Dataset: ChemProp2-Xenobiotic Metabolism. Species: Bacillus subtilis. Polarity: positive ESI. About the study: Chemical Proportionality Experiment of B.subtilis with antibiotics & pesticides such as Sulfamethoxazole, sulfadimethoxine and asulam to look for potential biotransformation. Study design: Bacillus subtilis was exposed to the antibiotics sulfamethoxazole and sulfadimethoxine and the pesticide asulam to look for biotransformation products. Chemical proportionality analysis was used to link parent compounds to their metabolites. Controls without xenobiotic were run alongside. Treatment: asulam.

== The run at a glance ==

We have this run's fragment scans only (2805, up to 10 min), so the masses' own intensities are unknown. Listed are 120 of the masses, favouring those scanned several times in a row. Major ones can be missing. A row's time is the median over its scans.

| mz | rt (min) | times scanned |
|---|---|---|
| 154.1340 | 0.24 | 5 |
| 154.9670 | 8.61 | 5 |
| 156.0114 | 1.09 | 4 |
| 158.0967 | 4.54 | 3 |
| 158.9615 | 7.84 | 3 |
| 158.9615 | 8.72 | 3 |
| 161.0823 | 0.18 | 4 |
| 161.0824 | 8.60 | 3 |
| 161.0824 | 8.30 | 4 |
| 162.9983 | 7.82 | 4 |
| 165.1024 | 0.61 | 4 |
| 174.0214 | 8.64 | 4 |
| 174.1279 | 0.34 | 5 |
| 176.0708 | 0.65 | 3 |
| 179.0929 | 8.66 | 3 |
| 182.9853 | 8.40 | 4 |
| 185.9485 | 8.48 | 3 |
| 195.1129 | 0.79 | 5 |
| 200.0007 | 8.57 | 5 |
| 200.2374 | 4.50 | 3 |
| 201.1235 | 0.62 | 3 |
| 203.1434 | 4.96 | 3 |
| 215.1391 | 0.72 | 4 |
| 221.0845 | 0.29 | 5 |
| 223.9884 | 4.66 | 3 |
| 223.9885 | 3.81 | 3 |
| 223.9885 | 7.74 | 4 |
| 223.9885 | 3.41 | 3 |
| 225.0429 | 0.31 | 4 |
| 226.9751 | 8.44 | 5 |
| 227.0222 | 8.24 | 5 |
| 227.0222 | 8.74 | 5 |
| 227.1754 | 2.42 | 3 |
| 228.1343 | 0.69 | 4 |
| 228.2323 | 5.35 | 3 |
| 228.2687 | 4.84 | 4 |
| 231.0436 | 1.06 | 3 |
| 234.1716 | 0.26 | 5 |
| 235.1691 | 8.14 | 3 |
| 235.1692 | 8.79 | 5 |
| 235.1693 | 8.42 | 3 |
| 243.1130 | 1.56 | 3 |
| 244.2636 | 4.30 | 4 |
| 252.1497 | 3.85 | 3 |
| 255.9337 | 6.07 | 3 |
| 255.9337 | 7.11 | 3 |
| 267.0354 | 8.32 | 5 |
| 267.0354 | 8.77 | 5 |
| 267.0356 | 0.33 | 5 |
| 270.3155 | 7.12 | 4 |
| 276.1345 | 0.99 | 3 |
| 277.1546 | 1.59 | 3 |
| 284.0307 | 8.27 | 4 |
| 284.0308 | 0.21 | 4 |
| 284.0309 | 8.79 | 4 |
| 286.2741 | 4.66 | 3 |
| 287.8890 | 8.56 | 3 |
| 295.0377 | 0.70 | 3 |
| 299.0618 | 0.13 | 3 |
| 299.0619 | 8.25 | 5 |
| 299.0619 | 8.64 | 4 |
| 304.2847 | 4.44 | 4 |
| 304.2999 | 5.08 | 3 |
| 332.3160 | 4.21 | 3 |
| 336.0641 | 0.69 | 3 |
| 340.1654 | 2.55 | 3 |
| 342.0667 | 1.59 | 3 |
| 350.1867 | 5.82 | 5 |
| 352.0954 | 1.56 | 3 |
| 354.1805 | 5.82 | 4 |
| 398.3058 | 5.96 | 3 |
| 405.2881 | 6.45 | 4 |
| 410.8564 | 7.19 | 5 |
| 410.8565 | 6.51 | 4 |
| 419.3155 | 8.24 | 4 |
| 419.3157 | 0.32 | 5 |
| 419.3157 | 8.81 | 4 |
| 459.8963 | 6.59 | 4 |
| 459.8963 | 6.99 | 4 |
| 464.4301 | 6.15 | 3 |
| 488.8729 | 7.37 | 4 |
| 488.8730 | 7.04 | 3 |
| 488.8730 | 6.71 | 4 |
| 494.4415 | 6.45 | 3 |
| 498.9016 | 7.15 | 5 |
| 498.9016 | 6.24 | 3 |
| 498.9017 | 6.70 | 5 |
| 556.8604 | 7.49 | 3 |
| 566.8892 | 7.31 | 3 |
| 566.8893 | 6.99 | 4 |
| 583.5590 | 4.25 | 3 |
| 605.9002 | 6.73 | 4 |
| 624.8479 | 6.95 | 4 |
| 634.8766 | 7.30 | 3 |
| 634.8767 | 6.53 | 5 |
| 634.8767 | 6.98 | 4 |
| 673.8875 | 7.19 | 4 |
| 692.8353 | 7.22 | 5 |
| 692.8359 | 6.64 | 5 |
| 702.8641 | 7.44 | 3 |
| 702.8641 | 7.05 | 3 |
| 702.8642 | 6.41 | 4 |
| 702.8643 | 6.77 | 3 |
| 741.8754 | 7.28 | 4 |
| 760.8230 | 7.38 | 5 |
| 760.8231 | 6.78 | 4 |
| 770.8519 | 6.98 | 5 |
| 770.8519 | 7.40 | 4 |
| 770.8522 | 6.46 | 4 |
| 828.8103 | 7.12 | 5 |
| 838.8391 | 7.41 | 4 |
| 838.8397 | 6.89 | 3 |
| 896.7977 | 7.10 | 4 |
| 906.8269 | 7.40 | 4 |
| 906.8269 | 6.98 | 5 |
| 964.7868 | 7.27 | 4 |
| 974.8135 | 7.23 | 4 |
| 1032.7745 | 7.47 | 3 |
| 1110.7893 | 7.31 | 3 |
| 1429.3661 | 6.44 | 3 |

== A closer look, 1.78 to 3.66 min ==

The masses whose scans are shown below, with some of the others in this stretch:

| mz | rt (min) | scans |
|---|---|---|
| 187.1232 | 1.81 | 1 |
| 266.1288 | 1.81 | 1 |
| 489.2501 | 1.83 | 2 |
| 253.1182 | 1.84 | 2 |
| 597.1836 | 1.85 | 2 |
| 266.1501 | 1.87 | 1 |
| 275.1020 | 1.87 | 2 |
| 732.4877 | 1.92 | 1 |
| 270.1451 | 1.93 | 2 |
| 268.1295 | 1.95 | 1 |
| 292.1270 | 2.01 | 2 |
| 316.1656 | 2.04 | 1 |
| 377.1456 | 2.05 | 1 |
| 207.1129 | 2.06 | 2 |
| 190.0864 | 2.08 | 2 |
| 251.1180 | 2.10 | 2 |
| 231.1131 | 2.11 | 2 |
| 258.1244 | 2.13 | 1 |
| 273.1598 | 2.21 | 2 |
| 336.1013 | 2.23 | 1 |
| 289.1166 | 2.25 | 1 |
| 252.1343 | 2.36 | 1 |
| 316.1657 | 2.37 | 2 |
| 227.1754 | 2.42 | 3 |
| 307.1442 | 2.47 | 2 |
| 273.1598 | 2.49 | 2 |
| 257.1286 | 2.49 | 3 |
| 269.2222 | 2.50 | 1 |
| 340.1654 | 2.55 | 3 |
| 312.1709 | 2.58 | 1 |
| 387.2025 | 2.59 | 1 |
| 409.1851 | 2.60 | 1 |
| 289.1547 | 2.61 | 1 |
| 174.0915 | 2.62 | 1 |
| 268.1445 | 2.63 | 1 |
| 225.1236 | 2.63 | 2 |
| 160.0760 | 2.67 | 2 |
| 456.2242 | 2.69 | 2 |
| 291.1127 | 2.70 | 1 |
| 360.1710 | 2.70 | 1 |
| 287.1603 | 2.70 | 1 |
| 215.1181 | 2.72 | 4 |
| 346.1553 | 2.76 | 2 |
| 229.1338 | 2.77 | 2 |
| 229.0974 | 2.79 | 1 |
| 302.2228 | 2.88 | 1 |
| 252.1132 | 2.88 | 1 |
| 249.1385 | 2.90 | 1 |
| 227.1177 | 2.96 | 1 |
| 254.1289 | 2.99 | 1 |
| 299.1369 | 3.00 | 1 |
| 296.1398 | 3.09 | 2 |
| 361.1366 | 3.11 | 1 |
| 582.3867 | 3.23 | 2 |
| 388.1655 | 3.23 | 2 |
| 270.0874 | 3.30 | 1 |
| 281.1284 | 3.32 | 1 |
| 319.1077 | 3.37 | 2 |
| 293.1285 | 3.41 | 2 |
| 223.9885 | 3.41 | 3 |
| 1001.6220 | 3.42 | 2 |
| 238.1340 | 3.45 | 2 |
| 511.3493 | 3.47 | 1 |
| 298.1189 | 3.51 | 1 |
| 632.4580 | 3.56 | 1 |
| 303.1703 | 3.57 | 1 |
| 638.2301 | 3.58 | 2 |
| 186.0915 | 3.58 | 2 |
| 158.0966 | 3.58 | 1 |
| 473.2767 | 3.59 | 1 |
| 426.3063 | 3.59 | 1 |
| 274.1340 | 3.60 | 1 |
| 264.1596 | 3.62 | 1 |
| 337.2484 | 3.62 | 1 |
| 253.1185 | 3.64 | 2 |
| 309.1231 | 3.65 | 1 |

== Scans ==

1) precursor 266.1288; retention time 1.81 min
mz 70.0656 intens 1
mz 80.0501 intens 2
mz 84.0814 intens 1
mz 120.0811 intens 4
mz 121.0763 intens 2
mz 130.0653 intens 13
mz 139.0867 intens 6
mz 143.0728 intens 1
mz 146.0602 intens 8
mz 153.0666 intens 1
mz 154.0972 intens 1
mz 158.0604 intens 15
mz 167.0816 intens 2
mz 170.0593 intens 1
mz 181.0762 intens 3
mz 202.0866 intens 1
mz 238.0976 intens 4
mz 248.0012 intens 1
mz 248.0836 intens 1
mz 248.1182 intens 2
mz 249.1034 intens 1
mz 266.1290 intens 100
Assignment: Level 4: C16H15N3O | [M+H]+.
Peak assignments: m/z 70.0656 C4H8N+ loss of C12H8N2O; m/z 80.0501 C5H6N+ loss of C11H10N2O; m/z 84.0814 C5H10N+ loss of C11H6N2O; m/z 120.0811 C8H10N+ loss of C8H6N2O; m/z 121.0763 C7H9N2+ loss of C9H7NO; m/z 130.0653 C9H8N+ loss of C7H8N2O; m/z 139.0867 C7H11N2O+ loss of C9H5N; m/z 146.0602 C9H8NO+ loss of C7H8N2; m/z 158.0604 C10H8NO+ loss of C6H8N2; m/z 181.0762 C12H9N2+ loss of C4H7NO; m/z 238.0976 C14H12N3O+ loss of C2H4; m/z 248.1182 C16H14N3+ loss of H2O; m/z 249.1034 C16H13N2O+ loss of NH3; m/z 266.1290 precursor

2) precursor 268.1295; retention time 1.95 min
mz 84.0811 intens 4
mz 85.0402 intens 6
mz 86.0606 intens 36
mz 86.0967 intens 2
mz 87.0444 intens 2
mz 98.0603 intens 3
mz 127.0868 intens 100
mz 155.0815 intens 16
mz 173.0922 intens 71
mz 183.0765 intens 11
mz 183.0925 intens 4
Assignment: Ion formula probably C12H18N3O4+.
Peak assignments: m/z 84.0811 C5H10N+ loss of C7H8N2O4; m/z 85.0402 C3H5N2O+ loss of C9H13NO3; m/z 86.0606 C4H8NO+ loss of C8H10N2O3; m/z 127.0868 C6H11N2O+ loss of C6H7NO3; m/z 155.0815 C7H11N2O2+ loss of C5H7NO2; m/z 173.0922 C7H13N2O3+ loss of C5H5NO; m/z 183.0765 C8H11N2O3+ loss of C4H7NO
Possible structures for C12H17N3O4 [M+H]+ (probability): CCCC1NC(=O)N(CC(=O)N2CCCC2=O)C1=O (in silico), p=16%; something else, p=84%

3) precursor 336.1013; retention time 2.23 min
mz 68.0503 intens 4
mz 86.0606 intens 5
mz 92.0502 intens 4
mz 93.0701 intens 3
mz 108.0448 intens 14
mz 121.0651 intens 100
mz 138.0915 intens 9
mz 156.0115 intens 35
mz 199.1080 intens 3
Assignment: Ion C15H18N3O4S+, likely [M+H]+ of C15H17N3O4S; structure open. Likely class: Benzene and substituted derivatives.
Peak assignments: m/z 86.0606 C4H8NO+; m/z 108.0448 C6H6NO+; m/z 121.0651 C8H9O+; m/z 138.0915 C8H12NO+ loss of C7H6N2O3S; m/z 156.0115 C6H6NO2S+ loss of C9H12N2O2

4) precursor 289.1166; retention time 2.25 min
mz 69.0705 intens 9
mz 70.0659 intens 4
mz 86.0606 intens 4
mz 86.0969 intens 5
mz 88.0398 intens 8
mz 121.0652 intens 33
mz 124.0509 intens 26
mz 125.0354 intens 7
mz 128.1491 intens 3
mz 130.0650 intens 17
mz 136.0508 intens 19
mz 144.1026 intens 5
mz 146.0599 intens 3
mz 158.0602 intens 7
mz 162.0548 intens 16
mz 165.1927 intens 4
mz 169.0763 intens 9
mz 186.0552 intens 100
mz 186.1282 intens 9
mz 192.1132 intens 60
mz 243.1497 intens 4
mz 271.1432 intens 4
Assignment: By mass alone: 130.0650 C9H8N+, 124.0509 C5H6N3O+, 121.0652 C8H9O+, 88.0398 C3H6NO2+. Often a marker: 130.0650 (indole methylene); isomers are possible.

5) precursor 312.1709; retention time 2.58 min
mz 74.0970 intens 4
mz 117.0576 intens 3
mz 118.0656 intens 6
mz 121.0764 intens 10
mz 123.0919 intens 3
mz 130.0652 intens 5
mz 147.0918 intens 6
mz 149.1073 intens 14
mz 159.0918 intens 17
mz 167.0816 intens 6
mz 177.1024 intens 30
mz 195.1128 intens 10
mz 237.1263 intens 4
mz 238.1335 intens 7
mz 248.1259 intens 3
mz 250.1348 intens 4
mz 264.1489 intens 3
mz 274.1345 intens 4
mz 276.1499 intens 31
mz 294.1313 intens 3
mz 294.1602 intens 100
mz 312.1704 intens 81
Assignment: The ion is C18H22N3O2+.
Peak assignments: m/z 118.0656 C8H8N+ loss of C10H14N2O2; m/z 121.0764 C7H9N2+ loss of C11H13NO2; m/z 130.0652 C9H8N+ loss of C9H14N2O2; m/z 147.0918 C9H11N2+ loss of C9H11NO2; m/z 149.1073 C9H13N2+ loss of C9H9NO2; m/z 159.0918 C10H11N2+ loss of C8H11NO2; m/z 167.0816 C8H11N2O2+ loss of C10H11N; m/z 177.1024 C10H13N2O+ loss of C8H9NO; m/z 195.1128 C10H15N2O2+ loss of C8H7N; m/z 238.1335 C15H16N3+ loss of C3H6O2; m/z 276.1499 C18H18N3+ loss of 2 H2O; m/z 294.1602 C18H20N3O+ loss of H2O; m/z 312.1704 precursor

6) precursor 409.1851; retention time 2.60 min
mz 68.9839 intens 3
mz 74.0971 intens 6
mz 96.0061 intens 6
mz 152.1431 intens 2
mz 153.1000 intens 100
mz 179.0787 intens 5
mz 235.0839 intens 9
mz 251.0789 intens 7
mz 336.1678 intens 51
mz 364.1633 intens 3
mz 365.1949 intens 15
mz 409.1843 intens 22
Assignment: Ion C20H26N4NaO4+, likely [M+Na]+ of C20H26N4O4; structure open.
Peak assignments: m/z 74.0971 C4H12N+; m/z 96.0061 C2H3NNaO2+; m/z 153.1000 C6H14N2NaO+; m/z 251.0789 C13H12N2NaO2+ loss of C7H14N2O2; m/z 336.1678 C18H23N3NaO2+ loss of C2H3NO2; m/z 365.1949 C19H26N4NaO2+ loss of CO2; m/z 409.1843 precursor

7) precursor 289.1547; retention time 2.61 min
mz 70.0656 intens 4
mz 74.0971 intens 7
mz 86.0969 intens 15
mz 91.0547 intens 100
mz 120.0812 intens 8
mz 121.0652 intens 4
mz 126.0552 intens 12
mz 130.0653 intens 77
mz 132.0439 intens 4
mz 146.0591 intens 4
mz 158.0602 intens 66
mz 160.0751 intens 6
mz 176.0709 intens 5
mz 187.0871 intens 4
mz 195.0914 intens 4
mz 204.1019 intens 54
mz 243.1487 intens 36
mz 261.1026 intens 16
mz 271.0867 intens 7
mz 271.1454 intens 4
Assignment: Ion C16H21N2O3+, likely [M+H]+ of C16H20N2O3; structure open.
Peak assignments: m/z 74.0971 C4H12N+; m/z 86.0969 C5H12N+; m/z 91.0547 C7H7+ loss of C9H14N2O3; m/z 120.0812 C8H10N+ loss of C8H11NO3; m/z 126.0552 C6H8NO2+ loss of C10H13NO; m/z 130.0653 C9H8N+ loss of C7H13NO3; m/z 132.0439 C8H6NO+ loss of C8H15NO2; m/z 158.0602 C10H8NO+ loss of C6H13NO2; m/z 160.0751 C10H10NO+ loss of C6H11NO2; m/z 176.0709 C10H10NO2+ loss of C6H11NO; m/z 187.0871 C11H11N2O+ loss of C5H10O2; m/z 204.1019 C12H14NO2+ loss of C4H7NO; m/z 243.1487 C15H19N2O+ loss of CH2O2; m/z 271.1454 C16H19N2O2+ loss of H2O

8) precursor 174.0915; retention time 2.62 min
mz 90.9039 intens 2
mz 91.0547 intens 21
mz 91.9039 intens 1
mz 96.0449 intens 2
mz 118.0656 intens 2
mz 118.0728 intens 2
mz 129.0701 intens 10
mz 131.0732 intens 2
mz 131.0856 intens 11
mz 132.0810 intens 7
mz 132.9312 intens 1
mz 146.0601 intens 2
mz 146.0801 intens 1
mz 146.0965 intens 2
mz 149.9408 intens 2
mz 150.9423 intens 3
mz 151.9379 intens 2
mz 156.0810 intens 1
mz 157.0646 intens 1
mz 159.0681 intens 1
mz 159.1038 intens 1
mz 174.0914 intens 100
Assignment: The ion is C11H12NO+.
Peak assignments: m/z 91.0547 C7H7+ loss of C4H5NO; m/z 96.0449 C5H6NO+ loss of C6H6; m/z 118.0656 C8H8N+ loss of C3H4O; m/z 129.0701 C10H9+ loss of CH3NO; m/z 131.0856 C10H11+ loss of HNCO; m/z 132.0810 C9H10N+ loss of C2H2O; m/z 146.0601 C9H8NO+ loss of C2H4; m/z 146.0965 C10H12N+ loss of CO; m/z 156.0810 C11H10N+ loss of H2O; m/z 157.0646 C11H9O+ loss of NH3; m/z 174.0914 precursor

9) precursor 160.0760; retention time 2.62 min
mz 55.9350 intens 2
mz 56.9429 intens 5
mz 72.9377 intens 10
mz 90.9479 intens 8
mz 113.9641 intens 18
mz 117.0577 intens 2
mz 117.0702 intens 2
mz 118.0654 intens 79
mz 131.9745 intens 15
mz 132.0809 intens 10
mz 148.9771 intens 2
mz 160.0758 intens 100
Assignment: Ion C10H10NO+, likely [M+H]+ of C10H9NO; structure open. Likely class: Indoles and derivatives.
Peak assignments: m/z 118.0654 C8H8N+ loss of C2H2O; m/z 132.0809 C9H10N+ loss of CO; m/z 160.0758 precursor
Possible structures for C10H9NO [M+H]+ (probability): 3-Acetylindole, CC(=O)c1c[nH]c2ccccc12, p=15%; Indole-3-acetaldehyde, O=CCc1c[nH]c2ccccc12, p=7%; something else, p=78%

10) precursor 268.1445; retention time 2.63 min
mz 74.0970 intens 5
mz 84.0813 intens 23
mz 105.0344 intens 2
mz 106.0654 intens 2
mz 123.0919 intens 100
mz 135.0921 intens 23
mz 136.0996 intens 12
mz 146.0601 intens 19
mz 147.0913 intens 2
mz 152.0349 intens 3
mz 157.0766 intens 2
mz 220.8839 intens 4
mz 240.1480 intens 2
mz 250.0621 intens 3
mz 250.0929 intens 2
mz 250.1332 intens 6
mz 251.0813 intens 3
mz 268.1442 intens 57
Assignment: Ion C16H18N3O+, likely [M+H]+ of C16H17N3O; structure open.
Peak assignments: m/z 74.0970 C4H12N+ loss of C12H6N2O; m/z 84.0813 C5H10N+ loss of C11H8N2O; m/z 123.0919 C7H11N2+ loss of C9H7NO; m/z 135.0921 C8H11N2+ loss of C8H7NO; m/z 136.0996 C8H12N2+•; m/z 146.0601 C9H8NO+ loss of C7H10N2; m/z 268.1442 precursor

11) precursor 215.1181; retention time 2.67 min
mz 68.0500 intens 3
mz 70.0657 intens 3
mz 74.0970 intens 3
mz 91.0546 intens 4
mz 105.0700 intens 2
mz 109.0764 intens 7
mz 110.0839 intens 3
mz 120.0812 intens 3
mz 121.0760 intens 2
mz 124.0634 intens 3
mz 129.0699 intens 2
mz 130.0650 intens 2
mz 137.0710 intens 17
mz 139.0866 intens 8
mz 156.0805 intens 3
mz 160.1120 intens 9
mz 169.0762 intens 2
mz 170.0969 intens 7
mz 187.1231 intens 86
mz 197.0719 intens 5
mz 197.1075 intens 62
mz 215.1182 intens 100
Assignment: The ion is C13H15N2O+.
Peak assignments: m/z 91.0546 C7H7+ loss of C6H8N2O; m/z 109.0764 C6H9N2+ loss of C7H6O; m/z 137.0710 C7H9N2O+ loss of C6H6; m/z 139.0866 C7H11N2O+ loss of C6H4; m/z 160.1120 C11H14N+ loss of C2HNO; m/z 170.0969 C12H12N+ loss of CH3NO; m/z 187.1231 C12H15N2+ loss of CO; m/z 197.1075 C13H13N2+ loss of H2O; m/z 215.1182 precursor

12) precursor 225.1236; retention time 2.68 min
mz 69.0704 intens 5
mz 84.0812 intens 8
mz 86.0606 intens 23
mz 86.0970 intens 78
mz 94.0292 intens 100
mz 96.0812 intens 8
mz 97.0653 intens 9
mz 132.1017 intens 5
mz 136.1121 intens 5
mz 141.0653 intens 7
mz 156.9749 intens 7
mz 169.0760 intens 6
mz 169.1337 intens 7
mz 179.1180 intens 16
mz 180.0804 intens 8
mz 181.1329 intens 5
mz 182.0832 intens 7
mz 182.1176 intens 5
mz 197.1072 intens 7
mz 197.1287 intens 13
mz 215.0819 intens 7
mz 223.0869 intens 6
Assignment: Ion C11H17N2O3+, likely [M+H]+ of C11H16N2O3; structure open. Likely class: Carboxylic acids and derivatives.
Peak assignments: m/z 69.0704 C5H9+ loss of C6H8N2O3; m/z 84.0812 C5H10N+ loss of C6H7NO3; m/z 86.0606 C4H8NO+ loss of C7H9NO2; m/z 86.0970 C5H12N+ loss of C6H5NO3; m/z 94.0292 C5H4NO+ loss of C6H13NO2; m/z 96.0812 C6H10N+ loss of C5H7NO3; m/z 97.0653 C6H9O+ loss of C5H8N2O2; m/z 132.1017 C6H14NO2+ loss of C5H3NO; m/z 136.1121 C9H14N+ loss of C2H3NO3; m/z 141.0653 C6H9N2O2+ loss of C5H8O; m/z 169.1337 C9H17N2O+ loss of C2O2; m/z 179.1180 C10H15N2O+ loss of CH2O2; m/z 181.1329 C10H17N2O+ loss of CO2; m/z 182.1176 C10H16NO2+ loss of HNCO; m/z 197.1287 C10H17N2O2+ loss of CO
Possible structures for C11H16N2O3 [M+H]+ (probability): 3-methyl-2-(1H-pyrrole-2-carbonylamino)pentanoic acid, CCC(C)C(NC(=O)c1ccc[nH]1)C(=O)O, p=18%; something else, p=82%

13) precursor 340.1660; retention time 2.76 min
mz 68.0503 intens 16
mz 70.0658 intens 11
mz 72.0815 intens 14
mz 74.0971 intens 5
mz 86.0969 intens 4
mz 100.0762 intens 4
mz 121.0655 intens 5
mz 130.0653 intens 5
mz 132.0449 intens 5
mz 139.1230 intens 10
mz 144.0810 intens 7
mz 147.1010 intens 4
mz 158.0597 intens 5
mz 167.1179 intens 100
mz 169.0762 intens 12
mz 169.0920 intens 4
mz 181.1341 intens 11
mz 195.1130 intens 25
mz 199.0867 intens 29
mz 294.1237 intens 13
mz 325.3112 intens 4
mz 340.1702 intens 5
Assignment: Ion formula probably C19H22N3O3+.
Peak assignments: m/z 68.0503 C4H6N+; m/z 70.0658 C4H8N+; m/z 72.0815 C4H10N+; m/z 74.0971 C4H12N+; m/z 86.0969 C5H12N+; m/z 100.0762 C5H10NO+; m/z 121.0655 C8H9O+; m/z 130.0653 C9H8N+; m/z 132.0449 C8H6NO+; m/z 139.1230 C8H15N2+; m/z 144.0810 C10H10N+ loss of C9H12N2O3; m/z 158.0597 C10H8NO+ loss of C9H14N2O2; m/z 167.1179 C9H15N2O+ loss of C10H7NO2; m/z 169.0762 C11H9N2+ loss of C8H13NO3; m/z 181.1341 C10H17N2O+ loss of C9H5NO2; m/z 195.1130 C10H15N2O2+ loss of C9H7NO; m/z 199.0867 C12H11N2O+ loss of C7H11NO2; m/z 294.1237 C17H16N3O2+ loss of C2H6O; m/z 340.1702 precursor
Possible structures for C19H21N3O3 [M+H]+ (probability): CCC1N2C(=O)C3CCCN3C(=O)C2CC12C(=O)Nc1ccccc12, p=16%; something else, p=84%

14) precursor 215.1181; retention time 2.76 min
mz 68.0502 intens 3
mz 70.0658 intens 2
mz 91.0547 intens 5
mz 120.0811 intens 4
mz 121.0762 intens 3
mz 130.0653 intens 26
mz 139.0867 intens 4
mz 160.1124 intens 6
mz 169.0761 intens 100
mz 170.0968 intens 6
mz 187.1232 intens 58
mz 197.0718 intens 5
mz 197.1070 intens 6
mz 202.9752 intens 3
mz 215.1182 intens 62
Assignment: The ion is C13H15N2O+.
Peak assignments: m/z 91.0547 C7H7+ loss of C6H8N2O; m/z 130.0653 C9H8N+ loss of C4H7NO; m/z 139.0867 C7H11N2O+ loss of C6H4; m/z 160.1124 C11H14N+ loss of C2HNO; m/z 169.0761 C11H9N2+ loss of C2H6O; m/z 170.0968 C12H12N+ loss of CH3NO; m/z 187.1232 C12H15N2+ loss of CO; m/z 197.1070 C13H13N2+ loss of H2O; m/z 215.1182 precursor

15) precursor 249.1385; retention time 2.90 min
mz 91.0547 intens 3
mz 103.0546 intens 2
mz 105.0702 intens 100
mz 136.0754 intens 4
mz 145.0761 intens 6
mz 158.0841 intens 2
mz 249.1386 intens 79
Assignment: Ion formula probably C17H17N2+.
Peak assignments: m/z 105.0702 C8H9+ loss of C9H8N2; m/z 145.0761 C9H9N2+ loss of C8H8; m/z 249.1386 precursor

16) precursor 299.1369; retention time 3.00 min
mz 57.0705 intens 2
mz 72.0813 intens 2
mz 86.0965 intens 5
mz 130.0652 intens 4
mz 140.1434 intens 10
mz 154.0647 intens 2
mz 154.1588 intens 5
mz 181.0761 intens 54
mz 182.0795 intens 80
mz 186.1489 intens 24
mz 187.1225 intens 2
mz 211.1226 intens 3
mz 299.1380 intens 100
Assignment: By mass alone: 140.1434 C9H18N+, 86.0965 C5H12N+.

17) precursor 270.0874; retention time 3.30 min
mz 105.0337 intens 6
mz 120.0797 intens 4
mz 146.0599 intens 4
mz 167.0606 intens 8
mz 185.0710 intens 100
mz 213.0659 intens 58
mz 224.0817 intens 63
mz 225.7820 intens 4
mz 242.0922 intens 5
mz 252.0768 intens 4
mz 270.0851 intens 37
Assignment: Ion C14H12N3O3+, likely [M+H]+ of C14H11N3O3; structure open. Likely class: Carboxylic acids and derivatives.
Peak assignments: m/z 105.0337 C7H5O+ loss of C7H7N3O2; m/z 146.0599 C9H8NO+ loss of C5H4N2O2; m/z 167.0606 C11H7N2+ loss of C3H5NO3; m/z 185.0710 C11H9N2O+ loss of C3H3NO2; m/z 213.0659 C12H9N2O2+ loss of C2H3NO; m/z 224.0817 C13H10N3O+ loss of CH2O2; m/z 242.0922 C13H12N3O2+ loss of CO; m/z 252.0768 C14H10N3O2+ loss of H2O; m/z 270.0851 precursor
Possible structures for C14H11N3O3 [M+H]+ (probability): O=C(O)CNC(=O)c1nccc2c1[nH]c1ccccc12 (in silico), p=13%; O=C(O)CNC(=O)c1cc2c(cn1)[nH]c1ccccc12 (in silico), p=7%; something else, p=80%

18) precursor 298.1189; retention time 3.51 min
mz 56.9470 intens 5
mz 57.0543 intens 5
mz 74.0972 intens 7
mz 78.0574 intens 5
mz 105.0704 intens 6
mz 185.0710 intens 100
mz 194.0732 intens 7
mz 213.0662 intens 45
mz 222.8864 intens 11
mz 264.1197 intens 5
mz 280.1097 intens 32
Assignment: Ion C16H16N3O3+, likely [M+H]+ of C16H15N3O3; structure open.
Peak assignments: m/z 105.0704 C8H9+ loss of C8H7N3O3; m/z 185.0710 C11H9N2O+ loss of C5H7NO2; m/z 213.0662 C12H9N2O2+ loss of C4H7NO
Possible structures for C16H15N3O3 [M+H]+ (probability): O=C(O)CCCNC(=O)c1cc2c(cn1)[nH]c1ccccc12 (in silico), p=17%; something else, p=83%

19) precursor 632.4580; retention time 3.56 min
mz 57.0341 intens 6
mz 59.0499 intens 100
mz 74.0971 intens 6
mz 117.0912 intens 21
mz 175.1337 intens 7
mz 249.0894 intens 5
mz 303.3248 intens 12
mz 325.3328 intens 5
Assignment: Ion C30H66NO12+, likely [M+NH4]+ of C30H62O12; structure open.
Peak assignments: m/z 57.0341 C3H5O+; m/z 59.0499 C3H7O+; m/z 117.0912 C6H13O2+; m/z 175.1337 C9H19O3+
Possible structures for C30H62O12 [M+NH4]+ (probability): CC(O)COC(C)COC(C)COCC(COCC(C)OCC(C)OCC(C)O)OCC(C)OCC(C)OCC(C)O, p=13%; CC(O)COC(C)COC(C)COC(C)COC(C)COC(C)COC(C)COC(C)COC(C)COC(CO)CO (in silico), p=5%; CC(O)COC(C)COC(C)COC(COCC(C)OCC(C)OC(C)CO)COCC(C)OCC(C)OC(C)CO, p=3%; something else, p=79%

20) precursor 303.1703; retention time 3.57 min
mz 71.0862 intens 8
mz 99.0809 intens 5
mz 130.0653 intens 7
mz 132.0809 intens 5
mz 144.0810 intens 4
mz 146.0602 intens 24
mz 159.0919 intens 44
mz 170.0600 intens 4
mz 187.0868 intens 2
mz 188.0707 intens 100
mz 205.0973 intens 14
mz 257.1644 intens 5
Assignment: Ion C17H23N2O3+, likely [M+H]+ of C17H22N2O3; structure open. Likely class: Carboxylic acids and derivatives.
Peak assignments: m/z 71.0862 C5H11+; m/z 99.0809 C6H11O+; m/z 130.0653 C9H8N+ loss of C8H15NO3; m/z 132.0809 C9H10N+ loss of C8H13NO3; m/z 144.0810 C10H10N+ loss of C7H13NO3; m/z 146.0602 C9H8NO+ loss of C8H15NO2; m/z 159.0919 C10H11N2+ loss of C7H12O3; m/z 188.0707 C11H10NO2+ loss of C6H13NO; m/z 205.0973 C11H13N2O2+ loss of C6H10O; m/z 257.1644 C16H21N2O+ loss of CH2O2
Possible structures for C17H22N2O3 [M+H]+ (probability): 2-(hexanoylamino)-3-(1H-indol-3-yl)propanoic acid, CCCCCC(=O)NC(Cc1c[nH]c2ccccc12)C(=O)O (in silico), p=9%; 3-(1H-indol-3-yl)-2-(3-methylpentanoylamino)propanoic acid, CCC(C)CC(=O)NC(Cc1c[nH]c2ccccc12)C(=O)O, p=8%; CC(C)C(C)C(=O)NC(Cc1c[nH]c2ccccc12)C(=O)O, p=7%; something else, p=76%

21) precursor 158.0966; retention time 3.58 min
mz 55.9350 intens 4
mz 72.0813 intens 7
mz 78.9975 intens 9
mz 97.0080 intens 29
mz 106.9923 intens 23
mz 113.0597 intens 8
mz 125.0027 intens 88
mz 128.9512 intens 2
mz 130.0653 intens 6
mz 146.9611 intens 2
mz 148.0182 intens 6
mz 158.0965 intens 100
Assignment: By mass alone: 130.0653 C9H8N+.

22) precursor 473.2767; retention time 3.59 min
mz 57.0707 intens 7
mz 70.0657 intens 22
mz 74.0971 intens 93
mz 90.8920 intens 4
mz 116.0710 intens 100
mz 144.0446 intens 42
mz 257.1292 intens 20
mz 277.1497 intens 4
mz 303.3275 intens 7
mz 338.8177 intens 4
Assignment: By mass alone: 116.0710 C5H10NO2+, 70.0657 C4H8N+. Often a marker: 70.0657 (proline immonium); isomers are possible.

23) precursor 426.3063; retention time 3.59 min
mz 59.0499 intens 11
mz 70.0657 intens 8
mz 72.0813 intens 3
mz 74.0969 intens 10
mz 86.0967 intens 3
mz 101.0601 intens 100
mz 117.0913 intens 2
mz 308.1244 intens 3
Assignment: Ion C20H44NO8+, likely [M+NH4]+ of C20H40O8; structure open. This scan alone may not settle the call.
Peak assignments: m/z 59.0499 C3H7O+; m/z 101.0601 C5H9O2+

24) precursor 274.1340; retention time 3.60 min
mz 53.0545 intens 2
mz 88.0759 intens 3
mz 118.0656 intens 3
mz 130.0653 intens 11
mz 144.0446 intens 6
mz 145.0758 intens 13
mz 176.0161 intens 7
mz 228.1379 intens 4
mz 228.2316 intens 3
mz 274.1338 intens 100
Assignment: Ion C18H16N3+, likely [M+H]+ of C18H15N3; structure open. This scan alone may not settle the call.
Peak assignments: m/z 118.0656 C8H8N+ loss of C10H8N2; m/z 130.0653 C9H8N+ loss of C9H8N2; m/z 145.0758 C9H9N2+ loss of C9H7N; m/z 274.1338 precursor
Possible structures for C18H15N3 [M+H]+ (probability): Cc1nc(Cc2c[nH]c3ccccc23)nc2ccccc12 (in silico), p=13%; 2-(indol-1-ylmethyl)-4-methylquinazoline, Cc1nc(Cn2ccc3ccccc32)nc2ccccc12, p=5%; something else, p=82%

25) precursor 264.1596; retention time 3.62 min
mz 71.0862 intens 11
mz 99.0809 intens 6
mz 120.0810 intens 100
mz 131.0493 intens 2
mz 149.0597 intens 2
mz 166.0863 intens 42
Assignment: Ion C15H22NO3+, likely [M+H]+ of C15H21NO3; structure open. Likely class: Carboxylic acids and derivatives.
Peak assignments: m/z 71.0862 C5H11+ loss of C10H11NO3; m/z 99.0809 C6H11O+ loss of C9H11NO2; m/z 120.0810 C8H10N+ loss of C7H12O3; m/z 166.0863 C9H12NO2+ loss of C6H10O
Possible structures for C15H21NO3 [M+H]+ (probability): Phe-C6:0, CCCCCC(=O)NC(Cc1ccccc1)C(=O)O, p=10%; 2-(4-methylpentanoylamino)-3-phenylpropanoic acid, CC(C)CCC(=O)NC(Cc1ccccc1)C(=O)O, p=7%; something else, p=83%

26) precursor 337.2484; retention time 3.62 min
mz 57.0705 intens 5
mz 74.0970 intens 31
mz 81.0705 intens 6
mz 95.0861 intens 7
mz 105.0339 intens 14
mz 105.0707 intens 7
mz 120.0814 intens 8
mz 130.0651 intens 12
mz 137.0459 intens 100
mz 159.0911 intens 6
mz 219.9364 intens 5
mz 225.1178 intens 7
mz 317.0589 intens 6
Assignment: By mass alone: 137.0459 C5H5N4O+, 130.0651 C9H8N+, 120.0814 C8H10N+, 95.0861 C7H11+, 74.0970 C4H12N+.

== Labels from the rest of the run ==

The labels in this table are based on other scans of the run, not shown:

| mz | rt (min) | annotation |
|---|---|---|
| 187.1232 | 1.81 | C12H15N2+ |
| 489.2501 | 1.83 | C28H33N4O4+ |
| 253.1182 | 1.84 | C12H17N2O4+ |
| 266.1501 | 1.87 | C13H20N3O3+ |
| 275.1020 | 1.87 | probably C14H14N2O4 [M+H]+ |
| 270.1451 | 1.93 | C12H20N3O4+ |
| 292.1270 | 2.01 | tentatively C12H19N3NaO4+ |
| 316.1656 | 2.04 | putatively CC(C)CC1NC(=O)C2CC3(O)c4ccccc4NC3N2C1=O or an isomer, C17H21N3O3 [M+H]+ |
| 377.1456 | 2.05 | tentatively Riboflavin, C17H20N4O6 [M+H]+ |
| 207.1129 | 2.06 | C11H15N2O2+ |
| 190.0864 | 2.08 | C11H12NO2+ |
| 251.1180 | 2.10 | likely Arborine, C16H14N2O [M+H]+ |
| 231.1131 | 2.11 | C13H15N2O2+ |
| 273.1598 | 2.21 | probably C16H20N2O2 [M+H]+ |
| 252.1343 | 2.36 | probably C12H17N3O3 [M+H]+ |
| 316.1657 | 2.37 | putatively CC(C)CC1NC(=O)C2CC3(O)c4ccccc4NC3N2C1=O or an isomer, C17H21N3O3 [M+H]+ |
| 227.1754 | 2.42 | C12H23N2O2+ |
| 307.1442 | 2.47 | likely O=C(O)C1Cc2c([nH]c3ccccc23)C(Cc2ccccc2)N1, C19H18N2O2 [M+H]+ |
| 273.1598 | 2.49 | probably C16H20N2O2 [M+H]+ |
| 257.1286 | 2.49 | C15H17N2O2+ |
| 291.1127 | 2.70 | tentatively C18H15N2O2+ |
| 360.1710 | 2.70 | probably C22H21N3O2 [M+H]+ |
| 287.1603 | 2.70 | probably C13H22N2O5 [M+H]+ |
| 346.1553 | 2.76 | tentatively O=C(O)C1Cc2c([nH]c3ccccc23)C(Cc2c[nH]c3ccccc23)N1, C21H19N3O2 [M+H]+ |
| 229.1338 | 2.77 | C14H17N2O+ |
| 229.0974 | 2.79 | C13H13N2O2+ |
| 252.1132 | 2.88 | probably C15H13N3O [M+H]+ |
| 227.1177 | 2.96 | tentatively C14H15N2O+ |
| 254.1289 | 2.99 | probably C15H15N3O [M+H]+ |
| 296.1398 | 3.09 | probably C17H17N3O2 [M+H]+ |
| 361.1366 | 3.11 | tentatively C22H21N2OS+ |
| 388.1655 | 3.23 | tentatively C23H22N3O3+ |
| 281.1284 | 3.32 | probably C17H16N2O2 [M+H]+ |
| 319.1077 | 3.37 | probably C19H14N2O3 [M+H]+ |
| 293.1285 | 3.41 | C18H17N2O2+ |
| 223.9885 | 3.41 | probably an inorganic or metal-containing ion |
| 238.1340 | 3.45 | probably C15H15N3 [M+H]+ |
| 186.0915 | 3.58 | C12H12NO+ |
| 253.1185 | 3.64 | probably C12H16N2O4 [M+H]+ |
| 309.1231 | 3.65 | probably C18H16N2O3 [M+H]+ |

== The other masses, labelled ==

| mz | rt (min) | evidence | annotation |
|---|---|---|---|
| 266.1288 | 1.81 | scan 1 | probably C16H15N3O [M+H]+ |
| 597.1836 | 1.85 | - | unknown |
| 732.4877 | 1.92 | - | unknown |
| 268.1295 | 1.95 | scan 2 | tentatively C12H18N3O4+ |
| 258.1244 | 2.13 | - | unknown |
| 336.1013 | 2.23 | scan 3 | probably C15H17N3O4S [M+H]+ |
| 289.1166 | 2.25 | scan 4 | unknown |
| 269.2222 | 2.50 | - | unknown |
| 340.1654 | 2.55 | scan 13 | tentatively C19H22N3O3+ |
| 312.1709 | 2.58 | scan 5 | C18H22N3O2+ |
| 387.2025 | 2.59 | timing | probably [M+H]+ of the molecule that gives 409.1851 (C20H26N4O4) |
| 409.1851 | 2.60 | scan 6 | probably C20H26N4O4 [M+Na]+ |
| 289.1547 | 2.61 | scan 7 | probably C16H20N2O3 [M+H]+ |
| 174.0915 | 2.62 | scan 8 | C11H12NO+ |
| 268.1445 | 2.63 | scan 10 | probably C16H17N3O [M+H]+ |
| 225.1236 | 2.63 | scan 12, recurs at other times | probably C11H16N2O3 [M+H]+ (perhaps background, or a peak's tail) |
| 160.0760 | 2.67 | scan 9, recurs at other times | probably C10H9NO [M+H]+ (perhaps background, or a peak's tail) |
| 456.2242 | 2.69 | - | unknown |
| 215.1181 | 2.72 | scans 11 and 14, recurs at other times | C13H15N2O+ (perhaps background, or a peak's tail) |
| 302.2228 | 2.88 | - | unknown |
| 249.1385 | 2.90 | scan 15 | tentatively C17H17N2+ |
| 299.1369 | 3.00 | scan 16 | unknown |
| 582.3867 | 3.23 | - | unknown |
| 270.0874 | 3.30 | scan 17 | probably C14H11N3O3 [M+H]+ |
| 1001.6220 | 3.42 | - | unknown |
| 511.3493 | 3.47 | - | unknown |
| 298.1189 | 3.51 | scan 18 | probably C16H15N3O3 [M+H]+ |
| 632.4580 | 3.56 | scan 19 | probably C30H62O12 [M+NH4]+ |
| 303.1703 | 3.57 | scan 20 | probably C17H22N2O3 [M+H]+ |
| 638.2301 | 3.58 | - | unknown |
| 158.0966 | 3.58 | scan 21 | unknown |
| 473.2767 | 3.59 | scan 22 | unknown |
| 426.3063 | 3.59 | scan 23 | probably C20H40O8 [M+NH4]+ |
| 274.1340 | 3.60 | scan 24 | probably C18H15N3 [M+H]+ |
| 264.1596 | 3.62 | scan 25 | probably C15H21NO3 [M+H]+ |
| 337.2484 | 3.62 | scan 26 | unknown |

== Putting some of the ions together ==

- At 2.60 min, 2 masses probably come from one molecule, C20H26N4O4: 409.1851 [M+Na]+ and 387.2025 [M+H]+.